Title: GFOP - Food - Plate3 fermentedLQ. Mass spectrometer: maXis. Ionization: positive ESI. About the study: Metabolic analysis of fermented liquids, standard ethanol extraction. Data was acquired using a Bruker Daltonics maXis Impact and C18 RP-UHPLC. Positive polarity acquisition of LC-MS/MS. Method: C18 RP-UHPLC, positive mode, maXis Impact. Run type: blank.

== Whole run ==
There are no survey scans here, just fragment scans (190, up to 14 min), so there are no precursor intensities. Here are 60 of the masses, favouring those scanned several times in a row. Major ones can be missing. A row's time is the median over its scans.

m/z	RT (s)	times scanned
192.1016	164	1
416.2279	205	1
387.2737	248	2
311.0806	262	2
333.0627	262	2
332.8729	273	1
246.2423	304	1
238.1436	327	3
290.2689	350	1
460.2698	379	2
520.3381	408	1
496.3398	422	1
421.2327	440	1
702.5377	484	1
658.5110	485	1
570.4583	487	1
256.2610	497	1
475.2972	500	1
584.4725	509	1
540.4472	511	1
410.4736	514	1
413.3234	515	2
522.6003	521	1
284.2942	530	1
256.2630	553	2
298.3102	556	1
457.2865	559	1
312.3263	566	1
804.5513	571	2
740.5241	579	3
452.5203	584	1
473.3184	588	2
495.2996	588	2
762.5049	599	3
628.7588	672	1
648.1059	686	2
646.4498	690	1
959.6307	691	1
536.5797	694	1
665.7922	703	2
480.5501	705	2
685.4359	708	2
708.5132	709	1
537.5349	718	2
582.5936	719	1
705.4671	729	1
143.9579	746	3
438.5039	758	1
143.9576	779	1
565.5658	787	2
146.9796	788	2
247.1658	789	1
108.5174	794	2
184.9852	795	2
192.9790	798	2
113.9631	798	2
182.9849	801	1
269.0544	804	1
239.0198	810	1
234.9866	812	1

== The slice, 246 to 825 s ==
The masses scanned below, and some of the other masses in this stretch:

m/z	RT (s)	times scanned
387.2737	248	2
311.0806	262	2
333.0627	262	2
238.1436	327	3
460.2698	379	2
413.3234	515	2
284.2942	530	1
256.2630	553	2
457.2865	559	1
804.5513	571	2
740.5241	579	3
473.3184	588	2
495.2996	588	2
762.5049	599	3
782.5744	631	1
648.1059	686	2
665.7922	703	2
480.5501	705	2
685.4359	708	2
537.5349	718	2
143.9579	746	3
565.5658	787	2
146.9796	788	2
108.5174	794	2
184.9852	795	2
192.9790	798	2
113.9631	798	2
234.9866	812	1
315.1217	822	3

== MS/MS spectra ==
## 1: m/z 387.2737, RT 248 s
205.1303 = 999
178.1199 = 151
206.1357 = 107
The ion is C20H36N4NaO2+. Estimated probability 0.98.
Fragment ions:
- 205.1303 C10H18N2NaO+
- 178.1199 C9H17NNaO+

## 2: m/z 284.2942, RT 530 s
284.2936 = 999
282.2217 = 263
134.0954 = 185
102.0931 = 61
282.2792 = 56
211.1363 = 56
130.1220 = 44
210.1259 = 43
Best ion formula, uncertain: C18H38NO+.

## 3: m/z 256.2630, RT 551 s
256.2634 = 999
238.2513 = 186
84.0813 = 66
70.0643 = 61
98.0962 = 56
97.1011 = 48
C16H34NO+; most likely C16H33NO as [M+H]+. No structure assigned. Estimated probability 0.78.
Fragment ions:
- 256.2634 C16H34NO+ (precursor)
- 238.2513 C16H32N+
- 98.0962 C6H12N+
- 97.1011 C7H13+
- 84.0813 C5H10N+
- 70.0643 C4H8N+

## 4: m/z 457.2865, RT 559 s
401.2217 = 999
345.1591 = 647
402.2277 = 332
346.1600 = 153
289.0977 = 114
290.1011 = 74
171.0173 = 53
Best ion formula, uncertain: C28H42O3P+. Estimated probability 0.71.
Candidates for C28H41O3P [M+H]+, with the chance of each:
- CC(C)(C)c1cc(C(C)(C)C)c2op(O)oc3c(C(C)(C)C)cc(C(C)(C)C)cc3c2c1 27%
- not listed 73%
Fragment ions:
- 401.2217 C24H34O3P+
- 345.1591 C20H26O3P+
- 289.0977 C16H18O3P+

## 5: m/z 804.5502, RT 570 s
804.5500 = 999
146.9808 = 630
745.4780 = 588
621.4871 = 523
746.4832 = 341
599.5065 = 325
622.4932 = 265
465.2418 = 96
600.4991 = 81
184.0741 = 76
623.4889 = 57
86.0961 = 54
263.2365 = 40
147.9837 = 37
Tentatively the lipid PC 36:4 (C44H80NO8P, [M+Na]+). Estimated probability 0.60.
Fragment ions:
- 804.5500 C44H80NNaO8P+ (precursor)
- 745.4780 C41H71NaO8P+
- 146.9808 C2H5NaO4P+
- 86.0961 C5H12N+

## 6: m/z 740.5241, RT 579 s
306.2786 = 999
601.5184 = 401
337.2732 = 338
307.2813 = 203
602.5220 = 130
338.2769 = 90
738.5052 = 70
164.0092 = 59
Likely LNAPE 18:2/N-18:2, CCCCCC=CCC=CCCCCCCCC(=O)NCCOP(=O)(O)OCC(O)COC(=O)CCCCCCCC=CCC=CCCCCC or a close isomer (C41H74NO8P, [M+H]+). Estimated probability 0.76.
Fragment ions:
- 601.5184 C39H69O4+
- 337.2732 C21H37O3+
- 306.2786 C20H36NO+

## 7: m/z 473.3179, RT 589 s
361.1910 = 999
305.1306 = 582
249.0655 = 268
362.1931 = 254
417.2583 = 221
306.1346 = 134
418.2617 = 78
C29H46O3P+; most likely C29H45O3P as [M+H]+. No structure assigned. Estimated probability 0.94.
Candidates for C29H45O3P [M+H]+, with the chance of each:
- CC(C)(C)c1ccc(OP(C)(=O)Oc2ccc(C(C)(C)C)cc2C(C)(C)C)c(C(C)(C)C)c1 25%
- bis(2,4-ditert-butylphenyl) methyl phosphite, COP(Oc1ccc(C(C)(C)C)cc1C(C)(C)C)Oc1ccc(C(C)(C)C)cc1C(C)(C)C 14%
- Cc1cc(C(C)(C)C)c(OP(O)Oc2ccc(C(C)(C)C)cc2C(C)(C)C)c(C(C)(C)C)c1 11%
- not listed 50%
Fragment ions:
- 417.2583 C25H38O3P+
- 361.1910 C21H30O3P+
- 305.1306 C17H22O3P+

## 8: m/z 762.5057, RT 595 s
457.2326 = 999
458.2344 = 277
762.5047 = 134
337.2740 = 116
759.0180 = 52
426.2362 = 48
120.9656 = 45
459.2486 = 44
[M+Na]+ of C41H74NO8P; a weak lead is LNAPE 18:2/N-18:2, CCCCCC=CCC=CCCCCCCCC(=O)NCCOP(=O)(O)OCC(O)COC(=O)CCCCCCCC=CCC=CCCCCC or something close to it. Estimated probability 0.67. Likely class: Glycerophospholipids.
Fragment ions:
- 762.5047 C41H74NNaO8P+ (precursor)
- 426.2362 C20H38NNaO5P+

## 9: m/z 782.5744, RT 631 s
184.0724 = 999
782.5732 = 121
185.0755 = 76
C44H81NO8P+; most likely C44H80NO8P as [M+H]+. No structure assigned. Estimated probability 0.81. Likely class: Glycerophospholipids.
Fragment ions:
- 782.5732 C44H81NO8P+ (precursor)
- 184.0724 C5H15NO4P+

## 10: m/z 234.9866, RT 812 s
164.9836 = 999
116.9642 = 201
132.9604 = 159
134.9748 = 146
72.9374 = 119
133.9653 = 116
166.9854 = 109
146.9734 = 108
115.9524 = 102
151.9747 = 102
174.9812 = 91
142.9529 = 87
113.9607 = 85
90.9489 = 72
Likely inorganic or metal-containing ion. Estimated probability 0.80.

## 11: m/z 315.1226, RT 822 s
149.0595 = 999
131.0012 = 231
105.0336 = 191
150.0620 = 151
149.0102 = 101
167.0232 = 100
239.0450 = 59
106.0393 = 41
Diethylene glycol dibenzoate, O=C(OCCOCCOC(=O)c1ccccc1)c1ccccc1 or a close isomer (C18H18O5, [M+H]+). Estimated probability 0.94.
Candidates for C18H18O5 [M+H]+, with the chance of each:
- Diethylene glycol dibenzoate, O=C(OCCOCCOC(=O)c1ccccc1)c1ccccc1 41%
- not listed 59%
Fragment ions:
- 149.0595 C9H9O2+
- 105.0336 C7H5O+

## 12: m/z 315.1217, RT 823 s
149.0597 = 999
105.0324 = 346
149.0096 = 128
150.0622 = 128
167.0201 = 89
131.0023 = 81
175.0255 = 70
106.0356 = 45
Diethylene glycol dibenzoate, O=C(OCCOCCOC(=O)c1ccccc1)c1ccccc1 or a close isomer (C18H18O5, [M+H]+). Estimated probability 0.94.
Candidates for C18H18O5 [M+H]+, with the chance of each:
- Diethylene glycol dibenzoate, O=C(OCCOCCOC(=O)c1ccccc1)c1ccccc1 41%
- not listed 59%
Fragment ions:
- 149.0597 C9H9O2+
- 105.0324 C7H5O+

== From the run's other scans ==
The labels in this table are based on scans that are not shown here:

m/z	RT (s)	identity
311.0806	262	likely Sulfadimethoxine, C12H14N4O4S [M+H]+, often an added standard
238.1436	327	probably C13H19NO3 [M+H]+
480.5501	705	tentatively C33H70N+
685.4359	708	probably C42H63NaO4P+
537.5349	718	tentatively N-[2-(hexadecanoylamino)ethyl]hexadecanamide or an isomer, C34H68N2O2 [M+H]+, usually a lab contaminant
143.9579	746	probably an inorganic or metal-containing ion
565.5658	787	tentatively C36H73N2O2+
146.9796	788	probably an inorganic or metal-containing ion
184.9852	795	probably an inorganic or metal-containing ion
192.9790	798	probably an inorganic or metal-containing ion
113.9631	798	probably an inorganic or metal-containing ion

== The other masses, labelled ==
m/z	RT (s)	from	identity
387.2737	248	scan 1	C20H36N4NaO2+
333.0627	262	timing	probably [M+Na]+ of the molecule that gives 311.0806 (likely Sulfadimethoxine), often an added standard
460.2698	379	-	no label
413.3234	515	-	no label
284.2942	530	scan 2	tentatively C18H38NO+
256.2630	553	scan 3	probably C16H33NO [M+H]+
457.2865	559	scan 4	tentatively C28H42O3P+
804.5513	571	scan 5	tentatively PC 36:4, C44H80NO8P [M+Na]+
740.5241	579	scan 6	likely LNAPE 18:2/N-18:2 or an isomer, C41H74NO8P [M+H]+
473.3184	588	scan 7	probably C29H45O3P [M+H]+
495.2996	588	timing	probably [M+Na]+ of the molecule that gives 473.3184 (C29H45O3P)
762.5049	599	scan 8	tentatively LNAPE 18:2/N-18:2 or an isomer, C41H74NO8P [M+Na]+
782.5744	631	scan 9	probably C44H80NO8P [M+H]+
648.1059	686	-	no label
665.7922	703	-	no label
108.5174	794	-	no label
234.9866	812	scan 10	probably an inorganic or metal-containing ion
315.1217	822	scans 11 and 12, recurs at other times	Diethylene glycol dibenzoate or an isomer, C18H18O5 [M+H]+, usually a lab contaminant (perhaps background, or a peak's tail)

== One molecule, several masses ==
- At 262 s, 2 masses probably come from one molecule, likely Sulfadimethoxine (C12H14N4O4S), often an added standard: 311.0806 [M+H]+ and 333.0627 [M+Na]+.
- At 588 s, 2 masses probably come from one molecule, C29H45O3P: 473.3184 [M+H]+ and 495.2996 [M+Na]+.